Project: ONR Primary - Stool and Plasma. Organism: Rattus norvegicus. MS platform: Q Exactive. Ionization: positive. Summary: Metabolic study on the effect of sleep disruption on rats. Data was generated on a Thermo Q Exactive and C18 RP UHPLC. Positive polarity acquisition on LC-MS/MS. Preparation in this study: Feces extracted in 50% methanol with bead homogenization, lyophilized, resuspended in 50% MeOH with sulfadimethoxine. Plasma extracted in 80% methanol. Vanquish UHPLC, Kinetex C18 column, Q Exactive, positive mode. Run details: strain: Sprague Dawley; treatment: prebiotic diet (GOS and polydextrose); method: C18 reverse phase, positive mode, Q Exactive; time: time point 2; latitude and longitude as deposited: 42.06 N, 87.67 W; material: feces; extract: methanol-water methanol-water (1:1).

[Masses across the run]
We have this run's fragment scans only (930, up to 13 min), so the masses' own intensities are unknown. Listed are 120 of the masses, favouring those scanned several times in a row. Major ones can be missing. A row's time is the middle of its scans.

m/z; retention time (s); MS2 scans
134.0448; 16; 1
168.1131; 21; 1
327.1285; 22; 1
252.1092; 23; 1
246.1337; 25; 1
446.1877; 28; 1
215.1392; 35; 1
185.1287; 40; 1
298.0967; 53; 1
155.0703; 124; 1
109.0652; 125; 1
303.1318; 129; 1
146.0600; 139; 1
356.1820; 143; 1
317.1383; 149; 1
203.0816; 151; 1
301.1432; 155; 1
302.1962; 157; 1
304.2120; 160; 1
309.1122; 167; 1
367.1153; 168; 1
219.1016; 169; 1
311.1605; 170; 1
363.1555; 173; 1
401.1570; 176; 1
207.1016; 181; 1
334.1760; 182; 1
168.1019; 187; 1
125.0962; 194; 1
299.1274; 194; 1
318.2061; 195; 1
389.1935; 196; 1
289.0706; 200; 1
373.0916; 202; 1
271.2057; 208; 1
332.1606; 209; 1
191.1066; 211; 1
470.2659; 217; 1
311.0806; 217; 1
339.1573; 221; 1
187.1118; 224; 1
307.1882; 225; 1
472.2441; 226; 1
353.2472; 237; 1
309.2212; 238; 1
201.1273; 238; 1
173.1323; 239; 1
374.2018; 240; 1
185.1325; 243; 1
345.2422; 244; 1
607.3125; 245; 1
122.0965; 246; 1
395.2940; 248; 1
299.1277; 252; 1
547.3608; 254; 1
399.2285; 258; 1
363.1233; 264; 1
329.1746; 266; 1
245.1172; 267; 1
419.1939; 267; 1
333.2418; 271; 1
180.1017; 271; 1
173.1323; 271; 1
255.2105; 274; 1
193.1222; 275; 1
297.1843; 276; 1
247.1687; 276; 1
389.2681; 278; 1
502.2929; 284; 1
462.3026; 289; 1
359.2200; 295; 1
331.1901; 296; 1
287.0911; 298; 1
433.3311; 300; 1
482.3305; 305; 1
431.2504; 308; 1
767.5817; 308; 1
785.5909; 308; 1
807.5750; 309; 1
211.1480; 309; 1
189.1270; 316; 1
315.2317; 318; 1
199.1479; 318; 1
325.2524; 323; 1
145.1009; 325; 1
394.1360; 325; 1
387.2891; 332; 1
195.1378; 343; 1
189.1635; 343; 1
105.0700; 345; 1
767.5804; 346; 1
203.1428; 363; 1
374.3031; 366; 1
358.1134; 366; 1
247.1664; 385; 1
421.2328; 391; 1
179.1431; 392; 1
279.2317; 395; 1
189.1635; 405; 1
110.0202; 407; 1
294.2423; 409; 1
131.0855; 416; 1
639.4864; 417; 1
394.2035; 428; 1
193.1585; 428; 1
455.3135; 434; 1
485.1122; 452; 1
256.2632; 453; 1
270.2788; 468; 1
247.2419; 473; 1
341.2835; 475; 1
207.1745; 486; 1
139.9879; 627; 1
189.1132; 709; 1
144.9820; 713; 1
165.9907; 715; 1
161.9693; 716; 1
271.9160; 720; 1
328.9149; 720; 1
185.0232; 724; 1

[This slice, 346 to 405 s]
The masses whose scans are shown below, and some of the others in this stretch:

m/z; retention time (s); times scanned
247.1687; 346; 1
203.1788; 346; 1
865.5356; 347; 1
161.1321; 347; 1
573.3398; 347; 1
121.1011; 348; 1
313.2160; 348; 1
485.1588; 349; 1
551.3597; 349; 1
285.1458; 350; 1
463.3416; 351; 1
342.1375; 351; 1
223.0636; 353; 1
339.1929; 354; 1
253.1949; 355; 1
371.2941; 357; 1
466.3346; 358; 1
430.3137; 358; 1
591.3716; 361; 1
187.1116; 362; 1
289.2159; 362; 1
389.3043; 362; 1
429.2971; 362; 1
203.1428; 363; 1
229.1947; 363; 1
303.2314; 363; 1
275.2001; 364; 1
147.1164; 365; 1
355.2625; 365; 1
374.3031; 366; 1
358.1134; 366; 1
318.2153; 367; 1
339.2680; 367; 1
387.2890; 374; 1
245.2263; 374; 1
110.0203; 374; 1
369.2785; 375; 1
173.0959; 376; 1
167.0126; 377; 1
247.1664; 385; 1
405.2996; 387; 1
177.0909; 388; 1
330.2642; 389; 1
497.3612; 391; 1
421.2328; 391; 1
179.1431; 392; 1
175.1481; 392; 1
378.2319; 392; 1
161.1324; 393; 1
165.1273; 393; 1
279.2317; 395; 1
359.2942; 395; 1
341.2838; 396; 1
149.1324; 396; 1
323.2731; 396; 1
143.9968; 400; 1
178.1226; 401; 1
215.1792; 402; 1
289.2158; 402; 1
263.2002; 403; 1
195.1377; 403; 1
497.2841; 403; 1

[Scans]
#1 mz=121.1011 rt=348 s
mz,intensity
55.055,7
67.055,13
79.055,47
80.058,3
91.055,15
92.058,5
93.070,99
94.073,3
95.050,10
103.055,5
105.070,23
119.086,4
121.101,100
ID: The ion is C9H13+. (p = 1.00).
Peak formulas, by exact mass: 121.101 C9H13+ precursor; 105.070 C8H9+ (CH4 lost); 93.070 C7H9+ (C2H4 lost); 91.055 C7H7+ (C2H6 lost); 79.055 C6H7+ (C3H6 lost); 67.055 C5H7+ (C4H6 lost); 55.055 C4H7+ (C5H6 lost)

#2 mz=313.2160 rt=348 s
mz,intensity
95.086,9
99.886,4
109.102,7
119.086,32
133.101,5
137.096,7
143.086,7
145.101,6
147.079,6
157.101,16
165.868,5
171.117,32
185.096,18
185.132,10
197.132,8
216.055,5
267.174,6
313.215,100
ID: The ion is C21H29O2+. (p = 0.99).
Peak formulas, by exact mass: 313.215 C21H29O2+ precursor; 267.174 C19H23O+ (C2H6O lost); 197.132 C15H17+ (C6H12O2 lost); 185.132 C14H17+ (C7H12O2 lost); 185.096 C13H13O+ (C8H16O lost); 171.117 C13H15+ (C8H14O2 lost); 157.101 C12H13+ (C9H16O2 lost); 145.101 C11H13+ (C10H16O2 lost); 143.086 C11H11+ (C10H18O2 lost); 137.096 C9H13O+ (C12H16O lost); 133.101 C10H13+ (C11H16O2 lost); 119.086 C9H11+ (C12H18O2 lost); 109.102 C8H13+; 95.086 C7H11+

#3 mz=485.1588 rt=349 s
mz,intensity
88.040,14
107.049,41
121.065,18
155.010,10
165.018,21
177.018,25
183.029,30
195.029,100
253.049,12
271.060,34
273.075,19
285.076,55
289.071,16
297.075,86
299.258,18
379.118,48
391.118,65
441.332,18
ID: Ion C29H25O7+, likely [M+H]+ of C29H24O7; structure open. (p = 0.98).
Peak formulas, by exact mass: 391.118 C23H19O6+ (C6H6O lost); 379.118 C22H19O6+ (C7H6O lost); 297.075 C17H13O5+ (C12H12O2 lost); 289.071 C15H13O6+ (C14H12O lost); 285.076 C16H13O5+; 273.075 C15H13O5+; 271.060 C15H11O5+; 253.049 C15H9O4+; 195.029 C9H7O5+; 183.029 C8H7O5+; 177.018 C9H5O4+; 165.018 C8H5O4+; 121.065 C8H9O+; 107.049 C7H7O+

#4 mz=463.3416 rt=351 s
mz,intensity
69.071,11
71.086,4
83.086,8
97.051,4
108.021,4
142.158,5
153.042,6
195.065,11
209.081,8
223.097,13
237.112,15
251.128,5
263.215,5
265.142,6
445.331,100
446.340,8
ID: Ion formula probably C28H47O5+. (p = 0.66).
Peak formulas, by exact mass: 445.331 C28H45O4+ (H2O lost); 251.128 C14H19O4+; 237.112 C13H17O4+; 223.097 C12H15O4+; 209.081 C11H13O4+; 195.065 C10H11O4+; 83.086 C6H11+; 71.086 C5H11+; 69.071 C5H9+

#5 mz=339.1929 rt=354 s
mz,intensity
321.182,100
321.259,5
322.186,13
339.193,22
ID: Ion C20H28NaO3+, likely [M+Na]+ of C20H28O3; structure open. (p = 0.90).
Peak formulas, by exact mass: 339.193 C20H28NaO3+ precursor; 321.182 C20H26NaO2+ (H2O lost)
Possible structures for C20H28O3 [M+Na]+ (probability): CC(C)(O)c1ccc2c(c1)CCC1C(C)(C(=O)O)CCCC21C 46%; CC(C)c1ccc2c(c1)C(O)CC1C(C)(C(=O)O)CCCC21C 10%; other 44%

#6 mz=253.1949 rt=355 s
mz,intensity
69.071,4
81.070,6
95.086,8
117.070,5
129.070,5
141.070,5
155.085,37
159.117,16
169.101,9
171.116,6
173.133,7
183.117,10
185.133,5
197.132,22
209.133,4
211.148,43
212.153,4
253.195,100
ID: The ion is C19H25+. (p = 1.00).
Peak formulas, by exact mass: 253.195 C19H25+ precursor; 211.148 C16H19+ (C3H6 lost); 209.133 C16H17+ (C3H8 lost); 197.132 C15H17+ (C4H8 lost); 185.133 C14H17+ (C5H8 lost); 183.117 C14H15+ (C5H10 lost); 173.133 C13H17+ (C6H8 lost); 169.101 C13H13+ (C6H12 lost); 159.117 C12H15+ (C7H10 lost); 155.085 C12H11+ (C7H14 lost); 141.070 C11H9+ (C8H16 lost); 129.070 C10H9+ (C9H16 lost); 117.070 C9H9+ (C10H16 lost); 95.086 C7H11+ (C12H14 lost); 81.070 C6H9+ (C13H16 lost); 69.071 C5H9+ (C14H16 lost)

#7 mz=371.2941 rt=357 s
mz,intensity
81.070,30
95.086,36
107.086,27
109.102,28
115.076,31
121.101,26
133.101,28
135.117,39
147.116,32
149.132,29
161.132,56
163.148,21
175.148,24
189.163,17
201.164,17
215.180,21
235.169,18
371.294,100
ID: The ion is C25H39O2+. (p = 1.00).
Peak formulas, by exact mass: 371.294 C25H39O2+ precursor; 235.169 C15H23O2+ (C10H16 lost); 215.180 C16H23+ (C9H16O2 lost); 201.164 C15H21+ (C10H18O2 lost); 189.163 C14H21+ (C11H18O2 lost); 175.148 C13H19+ (C12H20O2 lost); 163.148 C12H19+; 161.132 C12H17+; 149.132 C11H17+; 147.116 C11H15+; 135.117 C10H15+; 133.101 C10H13+; 121.101 C9H13+; 115.076 C6H11O2+; 109.102 C8H13+; 107.086 C8H11+; 95.086 C7H11+; 81.070 C6H9+

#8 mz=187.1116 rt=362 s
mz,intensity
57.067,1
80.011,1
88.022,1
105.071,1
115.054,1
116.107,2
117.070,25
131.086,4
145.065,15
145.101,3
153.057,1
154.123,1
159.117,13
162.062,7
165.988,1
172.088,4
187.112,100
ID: The ion is C13H15O+. (p = 1.00).
Peak formulas, by exact mass: 187.112 C13H15O+ precursor; 172.088 C12H12O+•; 159.117 C12H15+ (CO lost); 145.101 C11H13+ (C2H2O lost); 145.065 C10H9O+ (C3H6 lost); 131.086 C10H11+ (C3H4O lost); 117.070 C9H9+ (C4H6O lost); 115.054 C9H7+ (C4H8O lost); 105.071 C8H9+ (C5H6O lost)

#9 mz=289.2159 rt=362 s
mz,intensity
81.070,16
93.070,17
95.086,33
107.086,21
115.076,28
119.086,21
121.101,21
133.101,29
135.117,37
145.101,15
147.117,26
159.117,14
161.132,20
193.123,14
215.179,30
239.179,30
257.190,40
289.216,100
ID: The ion is C19H29O2+. (p = 1.00).
Peak formulas, by exact mass: 289.216 C19H29O2+ precursor; 257.190 C18H25O+ (CH4O lost); 239.179 C18H23+; 215.179 C16H23+ (C3H6O2 lost); 193.123 C12H17O2+ (C7H12 lost); 161.132 C12H17+ (C7H12O2 lost); 159.117 C12H15+ (C7H14O2 lost); 147.117 C11H15+ (C8H14O2 lost); 145.101 C11H13+ (C8H16O2 lost); 135.117 C10H15+ (C9H14O2 lost); 133.101 C10H13+ (C9H16O2 lost); 121.101 C9H13+ (C10H16O2 lost); 119.086 C9H11+ (C10H18O2 lost); 115.076 C6H11O2+ (C13H18 lost); 107.086 C8H11+ (C11H18O2 lost); 95.086 C7H11+ (C12H18O2 lost); 93.070 C7H9+ (C12H20O2 lost); 81.070 C6H9+

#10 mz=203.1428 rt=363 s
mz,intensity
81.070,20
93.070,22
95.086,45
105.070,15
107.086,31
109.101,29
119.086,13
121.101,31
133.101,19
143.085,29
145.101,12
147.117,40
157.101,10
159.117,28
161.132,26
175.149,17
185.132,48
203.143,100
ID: The ion is C14H19O+. (p = 1.00).
Peak formulas, by exact mass: 203.143 C14H19O+ precursor; 185.132 C14H17+ (H2O lost); 175.149 C13H19+ (CO lost); 161.132 C12H17+ (C2H2O lost); 159.117 C12H15+ (C2H4O lost); 157.101 C12H13+ (C2H6O lost); 147.117 C11H15+ (C3H4O lost); 145.101 C11H13+ (C3H6O lost); 143.085 C11H11+ (C3H8O lost); 133.101 C10H13+ (C4H6O lost); 121.101 C9H13+ (C5H6O lost); 119.086 C9H11+ (C5H8O lost); 109.101 C8H13+ (C6H6O lost); 107.086 C8H11+ (C6H8O lost); 105.070 C8H9+ (C6H10O lost); 95.086 C7H11+ (C7H8O lost); 93.070 C7H9+ (C7H10O lost); 81.070 C6H9+ (C8H10O lost)

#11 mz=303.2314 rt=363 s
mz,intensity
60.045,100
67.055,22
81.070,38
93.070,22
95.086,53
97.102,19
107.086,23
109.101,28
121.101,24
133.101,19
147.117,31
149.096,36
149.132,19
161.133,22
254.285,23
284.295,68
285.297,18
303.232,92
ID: The ion is C20H31O2+. (p = 1.00).
Peak formulas, by exact mass: 303.232 C20H31O2+ precursor; 161.133 C12H17+ (C8H14O2 lost); 149.132 C11H17+ (C9H14O2 lost); 149.096 C10H13O+ (C10H18O lost); 147.117 C11H15+ (C9H16O2 lost); 133.101 C10H13+ (C10H18O2 lost); 121.101 C9H13+ (C11H18O2 lost); 109.101 C8H13+ (C12H18O2 lost); 107.086 C8H11+ (C12H20O2 lost); 97.102 C7H13+; 95.086 C7H11+; 93.070 C7H9+; 81.070 C6H9+; 67.055 C5H7+

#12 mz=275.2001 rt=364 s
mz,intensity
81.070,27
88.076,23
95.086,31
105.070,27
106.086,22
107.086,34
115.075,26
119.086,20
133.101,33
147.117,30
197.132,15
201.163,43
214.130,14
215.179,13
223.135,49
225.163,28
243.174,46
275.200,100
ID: The ion is C18H27O2+. (p = 0.99).
Peak formulas, by exact mass: 275.200 C18H27O2+ precursor; 243.174 C17H23O+ (CH4O lost); 225.163 C17H21+; 215.179 C16H23+ (C2H4O2 lost); 201.163 C15H21+ (C3H6O2 lost); 197.132 C15H17+; 147.117 C11H15+ (C7H12O2 lost); 133.101 C10H13+ (C8H14O2 lost); 119.086 C9H11+ (C9H16O2 lost); 115.075 C6H11O2+ (C12H16 lost); 107.086 C8H11+ (C10H16O2 lost); 105.070 C8H9+ (C10H18O2 lost); 95.086 C7H11+ (C11H16O2 lost); 81.070 C6H9+ (C12H18O2 lost)

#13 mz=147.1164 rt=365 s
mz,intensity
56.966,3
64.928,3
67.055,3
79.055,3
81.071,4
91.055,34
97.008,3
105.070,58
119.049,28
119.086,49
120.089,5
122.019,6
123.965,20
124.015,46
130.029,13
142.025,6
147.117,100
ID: Ion formula probably C11H15+. This scan alone may not settle the call. (p = 0.87).
Peak formulas, by exact mass: 147.117 C11H15+ precursor; 119.086 C9H11+ (C2H4 lost); 105.070 C8H9+ (C3H6 lost); 91.055 C7H7+ (C4H8 lost); 81.071 C6H9+ (C5H6 lost); 79.055 C6H7+ (C5H8 lost); 67.055 C5H7+ (C6H8 lost)

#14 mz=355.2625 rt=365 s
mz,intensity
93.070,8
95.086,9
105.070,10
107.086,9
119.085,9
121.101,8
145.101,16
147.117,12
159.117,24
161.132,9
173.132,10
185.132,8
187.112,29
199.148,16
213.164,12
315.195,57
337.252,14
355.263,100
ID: Ion C24H35O2+, likely [M+H-2H2O]+ of C24H38O4; structure open. (p = 0.87).
Peak formulas, by exact mass: 355.263 C24H35O2+ precursor; 337.252 C24H33O+ (H2O lost); 213.164 C16H21+ (C8H14O2 lost); 199.148 C15H19+ (C9H16O2 lost); 187.112 C13H15O+ (C11H20O lost); 185.132 C14H17+ (C10H18O2 lost); 173.132 C13H17+ (C11H18O2 lost); 161.132 C12H17+ (C12H18O2 lost); 159.117 C12H15+ (C12H20O2 lost); 147.117 C11H15+; 145.101 C11H13+; 121.101 C9H13+; 119.085 C9H11+; 107.086 C8H11+; 105.070 C8H9+; 95.086 C7H11+; 93.070 C7H9+

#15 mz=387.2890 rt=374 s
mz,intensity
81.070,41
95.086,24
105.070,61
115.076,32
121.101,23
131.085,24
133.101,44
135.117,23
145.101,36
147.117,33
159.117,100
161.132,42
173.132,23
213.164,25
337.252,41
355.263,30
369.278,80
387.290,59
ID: The ion is C25H39O3+. (p = 1.00).
Peak formulas, by exact mass: 387.290 C25H39O3+ precursor; 369.278 C25H37O2+ (H2O lost); 355.263 C24H35O2+ (CH4O lost); 337.252 C24H33O+; 213.164 C16H21+ (C9H18O3 lost); 173.132 C13H17+; 161.132 C12H17+; 159.117 C12H15+; 147.117 C11H15+; 145.101 C11H13+; 135.117 C10H15+; 133.101 C10H13+; 131.085 C10H11+; 121.101 C9H13+; 115.076 C6H11O2+; 105.070 C8H9+; 95.086 C7H11+; 81.070 C6H9+

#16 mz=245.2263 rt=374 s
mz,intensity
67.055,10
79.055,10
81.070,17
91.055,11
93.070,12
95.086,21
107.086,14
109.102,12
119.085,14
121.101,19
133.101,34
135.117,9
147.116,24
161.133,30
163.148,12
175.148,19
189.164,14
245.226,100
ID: The ion is C18H29+. (p = 1.00).
Peak formulas, by exact mass: 245.226 C18H29+ precursor; 189.164 C14H21+ (C4H8 lost); 175.148 C13H19+ (C5H10 lost); 163.148 C12H19+ (C6H10 lost); 161.133 C12H17+ (C6H12 lost); 147.116 C11H15+ (C7H14 lost); 135.117 C10H15+ (C8H14 lost); 133.101 C10H13+ (C8H16 lost); 121.101 C9H13+ (C9H16 lost); 119.085 C9H11+ (C9H18 lost); 109.102 C8H13+ (C10H16 lost); 107.086 C8H11+ (C10H18 lost); 95.086 C7H11+ (C11H18 lost); 93.070 C7H9+ (C11H20 lost); 91.055 C7H7+ (C11H22 lost); 81.070 C6H9+ (C12H20 lost); 79.055 C6H7+ (C12H22 lost); 67.055 C5H7+ (C13H22 lost)

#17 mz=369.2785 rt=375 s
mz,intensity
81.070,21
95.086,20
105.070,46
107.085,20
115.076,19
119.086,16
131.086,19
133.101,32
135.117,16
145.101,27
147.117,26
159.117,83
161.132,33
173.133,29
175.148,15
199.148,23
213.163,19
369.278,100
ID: The ion is C25H37O2+. (p = 1.00).
Peak formulas, by exact mass: 369.278 C25H37O2+ precursor; 213.163 C16H21+ (C9H16O2 lost); 199.148 C15H19+ (C10H18O2 lost); 175.148 C13H19+ (C12H18O2 lost); 173.133 C13H17+ (C12H20O2 lost); 161.132 C12H17+; 159.117 C12H15+; 147.117 C11H15+; 145.101 C11H13+; 135.117 C10H15+; 133.101 C10H13+; 131.086 C10H11+; 119.086 C9H11+; 115.076 C6H11O2+; 107.085 C8H11+; 105.070 C8H9+; 95.086 C7H11+; 81.070 C6H9+

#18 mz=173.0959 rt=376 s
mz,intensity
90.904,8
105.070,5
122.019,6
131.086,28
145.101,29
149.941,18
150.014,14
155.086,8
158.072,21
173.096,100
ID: The ion is C12H13O+. (p = 0.99).
Peak formulas, by exact mass: 173.096 C12H13O+ precursor; 158.072 C11H10O+•; 155.086 C12H11+ (H2O lost); 145.101 C11H13+ (CO lost); 131.086 C10H11+ (C2H2O lost); 105.070 C8H9+ (C4H4O lost)

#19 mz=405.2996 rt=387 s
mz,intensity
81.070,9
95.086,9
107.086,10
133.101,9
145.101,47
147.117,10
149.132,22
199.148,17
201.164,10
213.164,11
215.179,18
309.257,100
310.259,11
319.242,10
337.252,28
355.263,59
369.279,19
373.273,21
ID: C25H40O4, seen as [M+H]+. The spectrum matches methyl (3alpha)-3-hydroxy-12-oxocholan-24-oate, C1CC(C(C)CCC(=O)OC)C2(C)C(=O)CC3C(CCC4CC(O)CCC43C)C12 (MSI level 2).
Peak formulas, by exact mass: 373.273 C24H37O3+ (CH4O lost); 369.279 C25H37O2+ (2 H2O lost); 355.263 C24H35O2+; 337.252 C24H33O+; 319.242 C24H31+; 309.257 C23H33+; 215.179 C16H23+ (C9H18O4 lost); 213.164 C16H21+ (C9H20O4 lost); 201.164 C15H21+; 199.148 C15H19+; 149.132 C11H17+; 147.117 C11H15+; 145.101 C11H13+; 133.101 C10H13+; 107.086 C8H11+; 95.086 C7H11+; 81.070 C6H9+

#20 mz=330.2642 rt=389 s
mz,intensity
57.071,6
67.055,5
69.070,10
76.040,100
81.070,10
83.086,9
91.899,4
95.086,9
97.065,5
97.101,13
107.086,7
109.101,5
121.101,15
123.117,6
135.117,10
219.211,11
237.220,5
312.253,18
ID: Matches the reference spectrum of 3-hydroxyhexadecanoyl glycine. Formula C18H35NO4, ion [M+H]+, structure CCCCCCCCCCCCCC(O)CC(=O)NCC(=O)O. The spectrum does not place double bonds or branches.
Peak formulas, by exact mass: 312.253 C18H34NO3+ (H2O lost); 219.211 C16H27+; 135.117 C10H15+; 123.117 C9H15+; 121.101 C9H13+; 109.101 C8H13+; 107.086 C8H11+; 97.101 C7H13+; 97.065 C6H9O+; 95.086 C7H11+; 83.086 C6H11+; 81.070 C6H9+; 76.040 C2H6NO2+; 69.070 C5H9+; 67.055 C5H7+; 57.071 C4H9+

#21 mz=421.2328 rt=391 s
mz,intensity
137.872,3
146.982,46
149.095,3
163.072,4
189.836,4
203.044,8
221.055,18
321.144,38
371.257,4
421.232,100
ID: Ion C18H39NaO7P+, likely [M+Na]+ of C18H39O7P; structure open. (p = 0.99).
Peak formulas, by exact mass: 421.232 C18H39NaO7P+ precursor; 321.144 C12H27NaO6P+ (C6H12O lost); 221.055 C6H15NaO5P+; 203.044 C6H13NaO4P+; 146.982 C2H5NaO4P+
Possible structures for C18H39O7P [M+Na]+ (probability): Tri(butoxyethyl)phosphate, CCCCOCCOP(=O)(OCCOCCCC)OCCOCCCC 17%; other 83%

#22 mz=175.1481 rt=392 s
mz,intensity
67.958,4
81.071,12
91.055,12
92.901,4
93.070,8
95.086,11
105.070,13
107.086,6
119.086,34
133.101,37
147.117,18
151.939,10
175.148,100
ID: The ion is C13H19+. (p = 1.00).
Peak formulas, by exact mass: 175.148 C13H19+ precursor; 147.117 C11H15+ (C2H4 lost); 133.101 C10H13+ (C3H6 lost); 119.086 C9H11+ (C4H8 lost); 107.086 C8H11+ (C5H8 lost); 105.070 C8H9+ (C5H10 lost); 95.086 C7H11+ (C6H8 lost); 93.070 C7H9+ (C6H10 lost); 91.055 C7H7+ (C6H12 lost); 81.071 C6H9+ (C7H10 lost)

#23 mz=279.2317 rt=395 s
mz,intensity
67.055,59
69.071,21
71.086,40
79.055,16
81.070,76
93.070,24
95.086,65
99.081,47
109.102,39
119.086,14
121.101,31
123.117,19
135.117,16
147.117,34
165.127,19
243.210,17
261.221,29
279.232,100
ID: The ion is C18H31O2+. (p = 1.00).
Peak formulas, by exact mass: 279.232 C18H31O2+ precursor; 261.221 C18H29O+ (H2O lost); 243.210 C18H27+ (2 H2O lost); 165.127 C11H17O+ (C7H14O lost); 147.117 C11H15+ (C7H16O2 lost); 135.117 C10H15+ (C8H16O2 lost); 123.117 C9H15+ (C9H16O2 lost); 121.101 C9H13+ (C9H18O2 lost); 119.086 C9H11+ (C9H20O2 lost); 109.102 C8H13+ (C10H18O2 lost); 99.081 C6H11O+ (C12H20O lost); 95.086 C7H11+ (C11H20O2 lost); 93.070 C7H9+ (C11H22O2 lost); 81.070 C6H9+ (C12H22O2 lost); 79.055 C6H7+; 71.086 C5H11+; 69.071 C5H9+; 67.055 C5H7+

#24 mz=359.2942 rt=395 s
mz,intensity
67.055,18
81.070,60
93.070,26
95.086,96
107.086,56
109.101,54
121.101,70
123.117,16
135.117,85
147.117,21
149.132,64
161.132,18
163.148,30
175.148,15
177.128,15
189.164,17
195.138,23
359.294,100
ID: C24H40O3, seen as [M+H-H2O]+. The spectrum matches Lithocholic acid, CC(CCC(=O)O)C1CCC2C3CCC4CC(O)CCC4(C)C3CCC12C (MSI level 2).
Peak formulas, by exact mass: 359.294 C24H39O2+ precursor; 195.138 C12H19O2+ (C12H20 lost); 189.164 C14H21+ (C10H18O2 lost); 177.128 C12H17O+ (C12H22O lost); 175.148 C13H19+ (C11H20O2 lost); 163.148 C12H19+ (C12H20O2 lost); 161.132 C12H17+ (C12H22O2 lost); 149.132 C11H17+; 147.117 C11H15+; 135.117 C10H15+; 123.117 C9H15+; 121.101 C9H13+; 109.101 C8H13+; 107.086 C8H11+; 95.086 C7H11+; 93.070 C7H9+; 81.070 C6H9+; 67.055 C5H7+

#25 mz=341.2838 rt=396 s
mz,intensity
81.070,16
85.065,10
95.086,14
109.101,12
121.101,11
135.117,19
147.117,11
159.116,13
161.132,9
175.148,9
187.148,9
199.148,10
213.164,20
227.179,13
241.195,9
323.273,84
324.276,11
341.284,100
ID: Comes out with scan 24, and together they fit one molecule, C24H40O3, as [M+H-H2O]+ there and [M+H-2H2O]+ here. That would make the ion C24H37O+.
Peak formulas, by exact mass: 341.284 C24H37O+ precursor; 323.273 C24H35+ (H2O lost); 241.195 C18H25+ (C6H12O lost); 227.179 C17H23+ (C7H14O lost); 213.164 C16H21+ (C8H16O lost); 199.148 C15H19+ (C9H18O lost); 187.148 C14H19+ (C10H18O lost); 175.148 C13H19+ (C11H18O lost); 161.132 C12H17+ (C12H20O lost); 159.116 C12H15+ (C12H22O lost); 147.117 C11H15+ (C13H22O lost); 135.117 C10H15+; 121.101 C9H13+; 109.101 C8H13+; 95.086 C7H11+; 85.065 C5H9O+; 81.070 C6H9+
Possible structures (probability): CC(CCC=O)C1CCC2C3CCC4CC(O)CCC4(C)C3=CCC12C as [M+H-H2O]+ 4%; CC(=O)CCCC1CCC2C3CC=C4CC(O)CCC4(C)C3CCC12C as [M+H-H2O]+ 3%; Lithocholic acid, CC(CCC(=O)O)C1CCC2C3CCC4CC(O)CCC4(C)C3CCC12C as [M+H-2H2O]+ 3%; other 90%

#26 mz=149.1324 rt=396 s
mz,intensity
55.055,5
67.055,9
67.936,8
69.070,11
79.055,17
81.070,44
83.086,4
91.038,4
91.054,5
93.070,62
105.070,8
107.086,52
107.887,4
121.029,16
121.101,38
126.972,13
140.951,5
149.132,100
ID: The ion is C11H17+. (p = 1.00).
Peak formulas, by exact mass: 149.132 C11H17+ precursor; 121.101 C9H13+ (C2H4 lost); 107.086 C8H11+ (C3H6 lost); 105.070 C8H9+ (C3H8 lost); 93.070 C7H9+ (C4H8 lost); 91.054 C7H7+ (C4H10 lost); 83.086 C6H11+ (C5H6 lost); 81.070 C6H9+ (C5H8 lost); 79.055 C6H7+ (C5H10 lost); 69.070 C5H9+ (C6H8 lost); 67.055 C5H7+ (C6H10 lost); 55.055 C4H7+ (C7H10 lost)

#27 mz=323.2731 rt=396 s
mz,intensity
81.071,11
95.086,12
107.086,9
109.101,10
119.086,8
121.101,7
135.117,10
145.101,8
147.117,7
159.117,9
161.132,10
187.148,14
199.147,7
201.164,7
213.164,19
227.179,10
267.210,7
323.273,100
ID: The ion is C24H35+. (p = 0.94).
Peak formulas, by exact mass: 323.273 C24H35+ precursor; 267.210 C20H27+ (C4H8 lost); 227.179 C17H23+ (C7H12 lost); 213.164 C16H21+ (C8H14 lost); 201.164 C15H21+ (C9H14 lost); 199.147 C15H19+ (C9H16 lost); 187.148 C14H19+ (C10H16 lost); 161.132 C12H17+ (C12H18 lost); 159.117 C12H15+ (C12H20 lost); 147.117 C11H15+ (C13H20 lost); 145.101 C11H13+ (C13H22 lost); 135.117 C10H15+ (C14H20 lost); 121.101 C9H13+; 119.086 C9H11+; 109.101 C8H13+; 107.086 C8H11+; 95.086 C7H11+; 81.071 C6H9+

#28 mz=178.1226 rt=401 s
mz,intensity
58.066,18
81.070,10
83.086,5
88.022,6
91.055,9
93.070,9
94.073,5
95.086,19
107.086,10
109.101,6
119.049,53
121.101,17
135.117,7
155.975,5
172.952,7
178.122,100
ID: The ion is C11H16NO+. (p = 0.98).
Peak formulas, by exact mass: 178.122 C11H16NO+ precursor; 135.117 C10H15+ (HNCO lost); 121.101 C9H13+ (C2H3NO lost); 119.049 C8H7O+ (C3H9N lost); 109.101 C8H13+ (C3H3NO lost); 107.086 C8H11+ (C3H5NO lost); 95.086 C7H11+ (C4H5NO lost); 93.070 C7H9+ (C4H7NO lost); 91.055 C7H7+ (C4H9NO lost); 83.086 C6H11+ (C5H5NO lost); 81.070 C6H9+ (C5H7NO lost); 58.066 C3H8N+ (C8H8O lost)
Possible structures for C11H16NO [M]+ (probability): (2-formylphenyl)methyl-trimethylazanium, C[N+](C)(C)Cc1ccccc1C=O 21%; trimethyl(phenacyl)azanium, C[N+](C)(C)CC(=O)c1ccccc1 16%; (4-formylphenyl)methyl-trimethylazanium, C[N+](C)(C)Cc1ccc(C=O)cc1 11%; (3-formylphenyl)methyl-trimethylazanium, C[N+](C)(C)Cc1cccc(C=O)c1 8%; other 44%

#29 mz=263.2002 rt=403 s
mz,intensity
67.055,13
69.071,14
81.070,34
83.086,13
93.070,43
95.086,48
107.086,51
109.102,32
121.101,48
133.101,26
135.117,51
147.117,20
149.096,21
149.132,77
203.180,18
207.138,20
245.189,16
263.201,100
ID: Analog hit: 4-hydroxy-6-[2-(2-methyl-1,2,4a,5,6,7,8,8a-octahydronaphthalen-1-yl)ethyl]oxan-2-one | CC1C=CC2CCCCC2C1CCC1CC(O)CC(=O)O1 | [M+H-H2O]+ | delta -12.0000 | -C. (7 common, 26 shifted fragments) That gives C17H27O2+. Treat the relationship as a lead only.
Peak formulas, by exact mass: 263.201 C17H27O2+ precursor; 245.189 C17H25O+ (H2O lost); 207.138 C13H19O2+ (C4H8 lost); 203.180 C15H23+ (C2H4O2 lost); 149.132 C11H17+ (C6H10O2 lost); 149.096 C10H13O+ (C7H14O lost); 147.117 C11H15+ (C6H12O2 lost); 135.117 C10H15+ (C7H12O2 lost); 133.101 C10H13+ (C7H14O2 lost); 121.101 C9H13+ (C8H14O2 lost); 109.102 C8H13+ (C9H14O2 lost); 107.086 C8H11+ (C9H16O2 lost); 95.086 C7H11+ (C10H16O2 lost); 93.070 C7H9+ (C10H18O2 lost); 83.086 C6H11+ (C11H16O2 lost); 81.070 C6H9+ (C11H18O2 lost); 69.071 C5H9+ (C12H18O2 lost); 67.055 C5H7+ (C12H20O2 lost)

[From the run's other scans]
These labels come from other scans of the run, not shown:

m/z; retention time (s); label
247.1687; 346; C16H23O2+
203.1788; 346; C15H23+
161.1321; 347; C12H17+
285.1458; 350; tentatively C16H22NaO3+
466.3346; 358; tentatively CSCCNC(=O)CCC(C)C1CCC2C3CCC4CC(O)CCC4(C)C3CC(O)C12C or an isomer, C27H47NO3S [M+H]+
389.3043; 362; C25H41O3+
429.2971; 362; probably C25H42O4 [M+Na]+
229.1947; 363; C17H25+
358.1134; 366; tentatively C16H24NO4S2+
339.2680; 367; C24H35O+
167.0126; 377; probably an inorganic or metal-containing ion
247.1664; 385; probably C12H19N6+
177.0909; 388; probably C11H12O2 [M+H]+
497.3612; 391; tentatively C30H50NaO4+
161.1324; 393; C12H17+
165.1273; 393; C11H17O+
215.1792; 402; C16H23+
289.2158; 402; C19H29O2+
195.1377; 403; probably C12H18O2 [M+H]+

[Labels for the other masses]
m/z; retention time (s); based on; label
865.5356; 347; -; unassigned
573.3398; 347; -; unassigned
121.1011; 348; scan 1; C9H13+
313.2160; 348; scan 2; C21H29O2+
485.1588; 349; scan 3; probably C29H24O7 [M+H]+
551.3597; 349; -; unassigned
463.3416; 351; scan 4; tentatively C28H47O5+
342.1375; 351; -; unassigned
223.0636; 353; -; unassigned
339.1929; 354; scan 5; probably C20H28O3 [M+Na]+
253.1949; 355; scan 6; C19H25+
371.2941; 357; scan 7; C25H39O2+
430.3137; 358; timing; probably [M+H-2H2O]+ of the molecule that gives 466.3346 (C27H47NO3S)
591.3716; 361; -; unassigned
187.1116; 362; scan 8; C13H15O+
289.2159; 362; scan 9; C19H29O2+
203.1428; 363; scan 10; C14H19O+
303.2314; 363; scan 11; C20H31O2+
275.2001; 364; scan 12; C18H27O2+
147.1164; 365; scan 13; tentatively C11H15+
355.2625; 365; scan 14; probably C24H38O4 [M+H-2H2O]+
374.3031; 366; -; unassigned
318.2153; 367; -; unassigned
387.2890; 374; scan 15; C25H39O3+
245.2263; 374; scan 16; C18H29+
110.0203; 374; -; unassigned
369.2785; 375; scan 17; C25H37O2+
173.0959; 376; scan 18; C12H13O+
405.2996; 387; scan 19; putatively methyl (3alpha)-3-hydroxy-12-oxocholan-24-oate, C25H40O4 [M+H]+
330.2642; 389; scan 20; putatively 3-hydroxyhexadecanoyl glycine or an isomer, C18H35NO4 [M+H]+
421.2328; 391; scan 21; probably C18H39O7P [M+Na]+
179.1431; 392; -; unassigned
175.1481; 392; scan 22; C13H19+
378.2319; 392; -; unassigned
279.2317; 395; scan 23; C18H31O2+
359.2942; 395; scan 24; putatively Lithocholic acid, C24H40O3 [M+H-H2O]+
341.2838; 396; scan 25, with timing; probably [M+H-2H2O]+ of the molecule that gives 359.2942 (putatively Lithocholic acid)
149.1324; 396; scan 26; C11H17+
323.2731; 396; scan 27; C24H35+
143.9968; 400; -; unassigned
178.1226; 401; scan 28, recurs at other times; C11H16NO+ (perhaps background, or a peak's tail)
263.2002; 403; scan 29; C17H27O2+
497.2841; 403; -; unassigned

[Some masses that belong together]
- At 358 s, 2 masses probably come from one molecule, tentatively CSCCNC(=O)CCC(C)C1CCC2C3CCC4CC(O)CCC4(C)C3CC(O)C12C or an isomer (C27H47NO3S): 466.3346 [M+H]+ and 430.3137 [M+H-2H2O]+.
- At 395 s, 2 masses probably come from one molecule, putatively Lithocholic acid (C24H40O3): 359.2942 [M+H-H2O]+ and 341.2838 [M+H-2H2O]+.